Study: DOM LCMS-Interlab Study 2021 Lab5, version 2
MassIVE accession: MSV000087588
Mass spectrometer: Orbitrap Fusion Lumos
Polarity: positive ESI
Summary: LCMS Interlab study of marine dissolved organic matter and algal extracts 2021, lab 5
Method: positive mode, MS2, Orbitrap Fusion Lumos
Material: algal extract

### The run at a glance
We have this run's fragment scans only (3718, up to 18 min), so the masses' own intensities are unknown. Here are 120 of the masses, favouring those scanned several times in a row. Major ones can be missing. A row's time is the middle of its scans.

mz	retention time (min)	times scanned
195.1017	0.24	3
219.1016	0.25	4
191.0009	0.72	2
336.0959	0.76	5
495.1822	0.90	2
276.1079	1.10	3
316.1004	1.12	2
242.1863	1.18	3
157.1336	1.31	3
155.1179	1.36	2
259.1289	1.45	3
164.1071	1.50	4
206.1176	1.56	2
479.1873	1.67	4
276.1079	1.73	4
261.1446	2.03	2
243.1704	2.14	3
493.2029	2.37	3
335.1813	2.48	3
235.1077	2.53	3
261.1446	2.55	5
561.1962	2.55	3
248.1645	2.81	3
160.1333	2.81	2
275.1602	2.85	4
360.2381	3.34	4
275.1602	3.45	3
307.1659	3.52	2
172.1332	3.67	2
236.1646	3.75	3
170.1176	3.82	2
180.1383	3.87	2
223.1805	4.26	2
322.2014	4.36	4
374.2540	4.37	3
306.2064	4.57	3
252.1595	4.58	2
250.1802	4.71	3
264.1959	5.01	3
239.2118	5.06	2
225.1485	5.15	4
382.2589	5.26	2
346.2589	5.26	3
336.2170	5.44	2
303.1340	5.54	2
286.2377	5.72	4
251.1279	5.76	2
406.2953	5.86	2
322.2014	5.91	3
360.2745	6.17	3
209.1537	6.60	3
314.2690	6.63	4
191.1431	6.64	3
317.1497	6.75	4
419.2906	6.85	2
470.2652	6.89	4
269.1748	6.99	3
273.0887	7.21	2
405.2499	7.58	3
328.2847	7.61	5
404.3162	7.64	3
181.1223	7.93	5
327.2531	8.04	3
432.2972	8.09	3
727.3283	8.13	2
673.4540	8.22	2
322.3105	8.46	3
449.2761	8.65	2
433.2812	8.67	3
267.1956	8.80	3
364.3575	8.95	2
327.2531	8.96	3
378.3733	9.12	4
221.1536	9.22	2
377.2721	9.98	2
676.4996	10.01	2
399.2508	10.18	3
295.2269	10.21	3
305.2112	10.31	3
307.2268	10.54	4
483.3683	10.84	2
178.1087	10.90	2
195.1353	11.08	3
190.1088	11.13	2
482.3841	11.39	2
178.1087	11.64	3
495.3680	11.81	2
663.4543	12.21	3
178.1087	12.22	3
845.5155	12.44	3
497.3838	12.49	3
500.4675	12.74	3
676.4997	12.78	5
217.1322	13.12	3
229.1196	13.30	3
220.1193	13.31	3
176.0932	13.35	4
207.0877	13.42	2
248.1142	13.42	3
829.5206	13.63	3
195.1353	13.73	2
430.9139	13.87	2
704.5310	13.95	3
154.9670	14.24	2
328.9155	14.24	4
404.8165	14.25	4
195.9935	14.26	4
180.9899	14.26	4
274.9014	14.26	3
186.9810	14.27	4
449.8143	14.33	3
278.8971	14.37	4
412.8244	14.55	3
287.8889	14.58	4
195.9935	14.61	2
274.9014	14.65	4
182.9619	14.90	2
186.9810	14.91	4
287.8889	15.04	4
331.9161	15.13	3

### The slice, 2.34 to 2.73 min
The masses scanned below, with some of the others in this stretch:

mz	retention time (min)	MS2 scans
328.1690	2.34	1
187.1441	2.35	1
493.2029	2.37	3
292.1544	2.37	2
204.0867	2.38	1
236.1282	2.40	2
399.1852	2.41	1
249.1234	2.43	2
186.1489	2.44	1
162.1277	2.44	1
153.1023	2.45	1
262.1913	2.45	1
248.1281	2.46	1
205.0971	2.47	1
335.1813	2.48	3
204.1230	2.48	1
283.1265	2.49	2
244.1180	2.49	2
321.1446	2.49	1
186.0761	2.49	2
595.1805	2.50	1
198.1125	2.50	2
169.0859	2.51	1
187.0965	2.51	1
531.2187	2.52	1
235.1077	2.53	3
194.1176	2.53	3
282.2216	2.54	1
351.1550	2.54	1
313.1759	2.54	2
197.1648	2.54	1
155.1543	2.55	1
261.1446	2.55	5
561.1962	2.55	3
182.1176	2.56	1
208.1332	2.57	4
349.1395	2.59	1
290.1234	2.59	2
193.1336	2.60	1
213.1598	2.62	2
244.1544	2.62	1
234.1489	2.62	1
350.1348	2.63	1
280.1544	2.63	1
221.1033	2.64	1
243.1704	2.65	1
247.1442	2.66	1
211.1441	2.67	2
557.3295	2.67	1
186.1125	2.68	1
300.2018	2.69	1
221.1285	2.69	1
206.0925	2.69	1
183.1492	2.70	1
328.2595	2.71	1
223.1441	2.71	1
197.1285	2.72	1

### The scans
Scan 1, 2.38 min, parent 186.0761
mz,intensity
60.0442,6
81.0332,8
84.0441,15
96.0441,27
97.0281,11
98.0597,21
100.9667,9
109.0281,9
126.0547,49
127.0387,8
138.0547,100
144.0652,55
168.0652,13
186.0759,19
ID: Assigned product ions: 144.0652 C6H10NO3+, 138.0547 C7H8NO2+, 126.0547 C6H8NO2+, 96.0441 C5H6NO+. Ion formula C8H12NO4+; adduct and structure open. Confidence 1.00.

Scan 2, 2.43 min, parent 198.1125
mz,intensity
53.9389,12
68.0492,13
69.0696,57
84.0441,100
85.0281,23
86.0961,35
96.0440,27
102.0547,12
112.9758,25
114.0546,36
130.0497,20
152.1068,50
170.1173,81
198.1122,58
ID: Assigned ions: 170.1173 C9H16NO2+, 152.1068 C9H14NO+, 114.0546 C5H8NO2+, 86.0961 C5H12N+, 84.0441 C4H6NO+, 69.0696 C5H9+. Ion formula C10H16NO3+; adduct and structure open. Confidence 1.00. Likely class: Carboxylic acids and derivatives.

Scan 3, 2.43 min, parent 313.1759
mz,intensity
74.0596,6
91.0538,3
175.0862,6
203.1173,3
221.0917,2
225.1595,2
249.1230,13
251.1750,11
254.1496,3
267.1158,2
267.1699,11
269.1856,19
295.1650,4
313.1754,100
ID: Peaks explained: 269.1856 C14H25N2O3+, 267.1699 C14H23N2O3+, 251.1750 C14H23N2O2+, 249.1230 C13H17N2O3+. Tentative composition C15H25N2O5+. Confidence 0.79.

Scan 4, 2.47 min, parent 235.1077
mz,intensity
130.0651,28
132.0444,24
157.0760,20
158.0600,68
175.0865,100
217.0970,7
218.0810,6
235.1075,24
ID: Fragments: 175.0865 C10H11N2O+, 158.0600 C10H8NO+, 132.0444 C8H6NO+, 130.0651 C9H8N+. Likely formula C12H14N2O3 ([M+H]+, ion C12H15N2O3+). Confidence 0.93.
Structure candidates for C12H14N2O3 [M+H]+, most likely first: COC(=O)C(N)CC1C(=O)Nc2ccccc21 (in silico): 0.15; COC(=O)CC1c2ccccc2NC(=O)C1N: 0.05; COC(=O)C1CC2c3ccccc3NOC2N1: 0.05; COC(=O)C1CC2(O)c3ccccc3NC2N1: 0.05; not listed: 0.70

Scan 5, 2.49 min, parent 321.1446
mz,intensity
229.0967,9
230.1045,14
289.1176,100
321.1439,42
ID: Fragments: 289.1176 C15H17N2O4+, 229.0967 C13H13N2O2+. Ion formula C16H21N2O5+; adduct and structure open. Confidence 1.00.

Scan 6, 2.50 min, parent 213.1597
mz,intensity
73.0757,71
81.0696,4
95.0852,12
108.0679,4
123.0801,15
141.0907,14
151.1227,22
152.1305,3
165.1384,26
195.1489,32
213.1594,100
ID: Peaks explained: 195.1489 C11H19N2O+, 165.1384 C10H17N2+, 73.0757 C3H9N2+. Ion formula C11H21N2O2+; adduct and structure open. Confidence 0.99.

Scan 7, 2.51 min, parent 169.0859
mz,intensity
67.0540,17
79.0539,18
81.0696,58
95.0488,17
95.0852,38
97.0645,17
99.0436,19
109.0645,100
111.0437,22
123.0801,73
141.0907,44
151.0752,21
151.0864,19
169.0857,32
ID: Assigned product ions: 123.0801 C8H11O+, 109.0645 C7H9O+. Ion formula C9H13O3+; adduct and structure open. Confidence 1.00.

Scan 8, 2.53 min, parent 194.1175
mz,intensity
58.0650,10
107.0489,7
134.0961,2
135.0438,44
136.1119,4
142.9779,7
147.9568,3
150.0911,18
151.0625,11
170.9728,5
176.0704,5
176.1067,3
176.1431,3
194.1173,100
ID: Assigned ions: 176.1067 C11H14NO+, 150.0911 C9H12NO+, 136.1119 C9H14N+, 135.0438 C8H7O2+, 107.0489 C7H7O+, 58.0650 C3H8N+. Likely formula C11H15NO2 ([M+H]+, ion C11H16NO2+). Confidence 0.84.

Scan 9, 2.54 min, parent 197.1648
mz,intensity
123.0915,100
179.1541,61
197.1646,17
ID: Assigned ions: 179.1541 C11H19N2+, 123.0915 C7H11N2+. Ion formula C11H21N2O+; adduct and structure open. Confidence 1.00.

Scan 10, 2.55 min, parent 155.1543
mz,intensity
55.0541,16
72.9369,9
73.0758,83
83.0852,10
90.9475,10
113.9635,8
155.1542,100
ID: Assigned ions: 83.0852 C6H11+, 73.0758 C3H9N2+, 55.0541 C4H7+. Ion formula C9H19N2+; adduct and structure open. Confidence 0.99. Likely class: Organonitrogen compounds.

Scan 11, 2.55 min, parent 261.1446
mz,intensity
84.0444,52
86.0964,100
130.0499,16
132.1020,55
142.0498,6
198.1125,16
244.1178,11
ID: The precursor loses C5H7NO3 (pyroglutamic acid) to 132.1020. Marker ions: 86.0964 leucine/isoleucine immonium. [M+H]+, C11H20N2O5, OC(=O)C(N)CCC(=O)NC(CC(C)C)C(=O)O, gamma-Glutamylleucine [level 2] Stereochemistry is not determined.

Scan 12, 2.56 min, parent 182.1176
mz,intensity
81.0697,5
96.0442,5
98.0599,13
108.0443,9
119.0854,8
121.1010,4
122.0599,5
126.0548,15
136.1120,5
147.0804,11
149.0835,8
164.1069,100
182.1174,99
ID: Fragments: 164.1069 C10H14NO+, 147.0804 C10H11O+, 126.0548 C6H8NO2+, 98.0599 C5H8NO+. Likely formula C10H15NO2 ([M+H]+, ion C10H16NO2+). Confidence 0.93.

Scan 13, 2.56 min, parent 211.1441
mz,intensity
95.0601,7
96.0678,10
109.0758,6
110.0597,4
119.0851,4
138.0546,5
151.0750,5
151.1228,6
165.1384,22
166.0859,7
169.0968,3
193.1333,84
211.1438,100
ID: Fragments: 193.1333 C11H17N2O+, 166.0859 C9H12NO2+, 165.1384 C10H17N2+, 151.1228 C9H15N2+, 109.0758 C6H9N2+, 95.0601 C5H7N2+. Likely formula C11H18N2O2 ([M+H]+, ion C11H19N2O2+). Confidence 0.86.

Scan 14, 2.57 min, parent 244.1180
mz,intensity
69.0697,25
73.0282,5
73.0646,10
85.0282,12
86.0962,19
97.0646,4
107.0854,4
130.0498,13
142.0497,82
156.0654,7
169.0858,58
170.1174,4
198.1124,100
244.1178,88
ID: Comes out with scan 11, and the two masses fit one molecule, C11H20N2O5, as [M+H]+ there and [M+H-NH3]+ here. That would make the ion C11H18NO5+.
Structure candidates for C11H17NO5 [M+H]+, most likely first: CC(C)CC(C(=O)O)N1CC(C(=O)O)CC1=O: 0.37; CCC(C)C(C(=O)O)N1CC(C(=O)O)CC1=O: 0.05; not listed: 0.58

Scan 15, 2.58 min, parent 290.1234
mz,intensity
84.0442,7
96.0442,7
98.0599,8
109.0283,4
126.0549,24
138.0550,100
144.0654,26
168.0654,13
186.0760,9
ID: Assigned product ions: 168.0654 C8H10NO3+, 144.0654 C6H10NO3+, 138.0550 C7H8NO2+, 126.0549 C6H8NO2+. Ion formula C12H20NO7+; adduct and structure open. Confidence 1.00. Likely class: Organooxygen compounds.

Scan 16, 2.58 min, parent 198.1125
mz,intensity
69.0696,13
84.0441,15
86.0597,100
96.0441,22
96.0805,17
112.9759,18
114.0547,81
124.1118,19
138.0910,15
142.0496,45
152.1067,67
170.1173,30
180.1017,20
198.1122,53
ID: Peaks explained: 152.1067 C9H14NO+, 142.0496 C6H8NO3+, 114.0547 C5H8NO2+, 86.0597 C4H8NO+. Ion formula C10H16NO3+; adduct and structure open. Confidence 0.99.

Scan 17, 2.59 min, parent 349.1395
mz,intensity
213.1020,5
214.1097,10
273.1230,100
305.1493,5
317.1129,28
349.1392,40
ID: Assigned product ions: 317.1129 C16H17N2O5+, 305.1493 C16H21N2O4+, 273.1230 C15H17N2O3+, 213.1020 C13H13N2O+. Likely formula C17H20N2O6 ([M+H]+, ion C17H21N2O6+). Confidence 0.87.

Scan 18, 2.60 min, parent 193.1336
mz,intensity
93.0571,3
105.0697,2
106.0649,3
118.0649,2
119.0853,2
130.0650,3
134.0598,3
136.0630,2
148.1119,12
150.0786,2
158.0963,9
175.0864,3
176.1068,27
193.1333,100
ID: Ion formula C11H17N2O+; adduct and structure open. Confidence 0.98.

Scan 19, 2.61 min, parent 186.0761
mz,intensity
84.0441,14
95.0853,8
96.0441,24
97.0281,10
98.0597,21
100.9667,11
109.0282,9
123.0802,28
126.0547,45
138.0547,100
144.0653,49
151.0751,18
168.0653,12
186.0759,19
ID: Ion formula C8H12NO4+; adduct and structure open. Confidence 1.00.

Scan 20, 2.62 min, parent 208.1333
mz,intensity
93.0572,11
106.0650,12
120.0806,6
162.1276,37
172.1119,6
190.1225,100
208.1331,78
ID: Fragments: 190.1225 C12H16NO+, 172.1119 C12H14N+, 162.1276 C11H16N+, 120.0806 C8H10N+, 106.0650 C7H8N+. Ion formula C12H18NO2+; adduct and structure open. Confidence 1.00.

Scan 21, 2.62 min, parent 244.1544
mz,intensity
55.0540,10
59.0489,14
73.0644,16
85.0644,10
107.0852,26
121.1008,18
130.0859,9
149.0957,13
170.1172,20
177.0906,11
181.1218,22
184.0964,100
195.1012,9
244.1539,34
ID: Peaks explained: 184.0964 C9H14NO3+, 181.1218 C11H17O2+, 170.1172 C9H16NO2+, 107.0852 C8H11+. Ion formula C12H22NO4+; adduct and structure open. Confidence 0.93.

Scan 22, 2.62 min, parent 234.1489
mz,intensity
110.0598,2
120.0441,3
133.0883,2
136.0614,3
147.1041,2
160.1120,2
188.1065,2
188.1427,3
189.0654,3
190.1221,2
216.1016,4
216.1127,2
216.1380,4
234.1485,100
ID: Fragment formulas: 216.1380 C14H18NO+, 120.0441 C7H6NO+. Ion formula C14H20NO2+; adduct and structure open. Confidence 0.96.

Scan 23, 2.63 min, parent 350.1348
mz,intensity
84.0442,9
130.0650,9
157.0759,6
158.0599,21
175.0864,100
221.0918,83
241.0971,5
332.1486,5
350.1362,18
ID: Fragment formulas: 221.0918 C11H13N2O3+, 175.0864 C10H11N2O+, 158.0599 C10H8NO+. Likely formula C16H19N3O6 ([M+H]+, ion C16H20N3O6+). Confidence 0.99. Likely class: Carboxylic acids and derivatives.
Structure candidates for C16H19N3O6 [M+H]+, most likely first: NC(CCC(=O)NC(CC1C(O)=Nc2ccccc21)C(=O)O)C(=O)O (in silico): 0.12; NC(CCC(=O)NC(Cc1c[nH]c2ccc(O)cc12)C(=O)O)C(=O)O: 0.04; not listed: 0.84

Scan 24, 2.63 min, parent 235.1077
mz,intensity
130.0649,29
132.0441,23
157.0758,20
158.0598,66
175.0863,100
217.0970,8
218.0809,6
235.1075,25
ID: Peaks explained: 217.0970 C12H13N2O2+, 175.0863 C10H11N2O+, 158.0598 C10H8NO+, 157.0758 C10H9N2+, 132.0441 C8H6NO+, 130.0649 C9H8N+. Likely formula C12H14N2O3 ([M+H]+, ion C12H15N2O3+). Confidence 0.93.
Structure candidates for C12H14N2O3 [M+H]+, most likely first: COC(=O)C(N)CC1C(=O)Nc2ccccc21 (in silico): 0.15; COC(=O)CC1c2ccccc2NC(=O)C1N: 0.05; COC(=O)C1CC2c3ccccc3NOC2N1: 0.05; COC(=O)C1CC2(O)c3ccccc3NC2N1: 0.05; not listed: 0.70

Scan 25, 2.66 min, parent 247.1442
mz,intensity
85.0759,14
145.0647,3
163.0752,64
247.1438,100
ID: Fragment formulas: 163.0752 C10H11O2+, 145.0647 C10H9O+, 85.0759 C4H9N2+. Ion formula C14H19N2O2+; adduct and structure open. Confidence 0.98.

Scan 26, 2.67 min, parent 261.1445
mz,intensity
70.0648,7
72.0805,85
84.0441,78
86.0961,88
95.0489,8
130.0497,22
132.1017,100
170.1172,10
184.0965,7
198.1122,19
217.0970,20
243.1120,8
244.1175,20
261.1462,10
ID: Peaks explained: 132.1017 C6H14NO2+, 86.0961 C5H12N+. C11H20N2O5, [M+H]+: gamma-Glutamylleucine or an isomer (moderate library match). CC(C)CC(NC(=O)CCC(N)C(=O)O)C(=O)O. Class: Organic acids and derivatives / Carboxylic acids and derivatives.

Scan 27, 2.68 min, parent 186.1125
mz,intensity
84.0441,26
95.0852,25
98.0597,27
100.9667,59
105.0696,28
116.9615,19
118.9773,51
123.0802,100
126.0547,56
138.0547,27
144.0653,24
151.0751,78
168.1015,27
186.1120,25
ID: Assigned product ions: 151.0751 C9H11O2+, 123.0802 C8H11O+, 105.0696 C8H9+. Ion formula C9H16NO3+; adduct and structure open. Confidence 1.00.

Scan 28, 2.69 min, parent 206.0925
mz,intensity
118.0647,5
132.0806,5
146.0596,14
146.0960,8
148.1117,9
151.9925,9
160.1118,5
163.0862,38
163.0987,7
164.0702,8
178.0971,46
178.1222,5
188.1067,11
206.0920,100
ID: Precursor loses CO to 178.0971, HNCO to 163.0862. Tentative composition C10H12N3O2+. Confidence 0.84.

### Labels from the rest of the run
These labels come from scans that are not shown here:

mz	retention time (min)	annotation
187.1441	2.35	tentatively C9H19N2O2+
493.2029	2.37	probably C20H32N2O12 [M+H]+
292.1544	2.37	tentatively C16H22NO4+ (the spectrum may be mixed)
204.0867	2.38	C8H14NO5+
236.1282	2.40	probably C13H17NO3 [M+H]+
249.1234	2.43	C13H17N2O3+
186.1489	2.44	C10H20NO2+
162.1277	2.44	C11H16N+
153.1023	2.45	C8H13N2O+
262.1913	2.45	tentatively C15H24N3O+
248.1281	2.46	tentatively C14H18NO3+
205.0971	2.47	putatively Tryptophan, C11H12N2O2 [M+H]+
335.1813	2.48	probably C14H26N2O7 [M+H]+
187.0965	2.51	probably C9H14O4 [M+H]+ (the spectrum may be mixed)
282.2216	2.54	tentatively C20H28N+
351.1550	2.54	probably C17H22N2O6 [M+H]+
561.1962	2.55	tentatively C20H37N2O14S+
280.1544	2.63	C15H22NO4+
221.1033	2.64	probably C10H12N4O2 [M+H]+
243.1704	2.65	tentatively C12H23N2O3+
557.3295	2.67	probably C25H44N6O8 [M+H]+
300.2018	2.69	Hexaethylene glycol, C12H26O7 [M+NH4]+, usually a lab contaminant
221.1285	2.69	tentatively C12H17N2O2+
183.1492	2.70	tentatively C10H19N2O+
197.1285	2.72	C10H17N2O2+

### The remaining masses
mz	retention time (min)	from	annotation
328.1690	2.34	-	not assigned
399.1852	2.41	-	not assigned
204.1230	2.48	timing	probably [M+NH4]+ of the molecule that gives 187.0965 (C9H14O4)
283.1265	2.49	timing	probably [M+Na]+ of the molecule that gives 261.1446 (putatively gamma-Glutamylleucine or an isomer)
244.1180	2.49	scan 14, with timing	probably [M+H-NH3]+ of the molecule that gives 261.1446 (putatively gamma-Glutamylleucine or an isomer)
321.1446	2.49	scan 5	C16H21N2O5+
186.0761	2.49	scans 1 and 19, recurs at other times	C8H12NO4+ (perhaps background, or a peak's tail)
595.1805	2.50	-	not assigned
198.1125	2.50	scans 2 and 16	C10H16NO3+
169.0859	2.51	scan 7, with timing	probably [M+H-H2O]+ of the molecule that gives 187.0965 (C9H14O4)
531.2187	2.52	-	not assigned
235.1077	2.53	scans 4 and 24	probably C12H14N2O3 [M+H]+
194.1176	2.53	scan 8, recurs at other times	probably C11H15NO2 [M+H]+ (perhaps background, or a peak's tail)
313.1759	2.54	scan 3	tentatively C15H25N2O5+
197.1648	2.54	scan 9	C11H21N2O+
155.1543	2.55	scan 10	C9H19N2+
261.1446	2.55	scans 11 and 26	putatively gamma-Glutamylleucine or an isomer, C11H20N2O5 [M+H]+
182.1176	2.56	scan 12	probably C10H15NO2 [M+H]+
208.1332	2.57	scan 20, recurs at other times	C12H18NO2+ (perhaps background, or a peak's tail)
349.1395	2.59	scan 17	probably C17H20N2O6 [M+H]+
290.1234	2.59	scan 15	C12H20NO7+
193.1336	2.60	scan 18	C11H17N2O+
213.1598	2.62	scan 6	C11H21N2O2+
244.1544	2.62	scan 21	C12H22NO4+
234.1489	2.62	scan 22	C14H20NO2+
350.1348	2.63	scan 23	probably C16H19N3O6 [M+H]+
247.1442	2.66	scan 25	C14H19N2O2+
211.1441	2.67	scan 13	probably C11H18N2O2 [M+H]+
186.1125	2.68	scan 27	C9H16NO3+
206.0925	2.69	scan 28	tentatively C10H12N3O2+
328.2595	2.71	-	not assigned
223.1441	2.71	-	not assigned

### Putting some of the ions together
- At 2.51 min, 3 masses probably come from one molecule, C9H14O4: 187.0965 [M+H]+, 204.1230 [M+NH4]+ and 169.0859 [M+H-H2O]+.
- At 2.55 min, 3 masses probably come from one molecule, putatively gamma-Glutamylleucine or an isomer (C11H20N2O5): 261.1446 [M+H]+, 283.1265 [M+Na]+ and 244.1180 [M+H-NH3]+.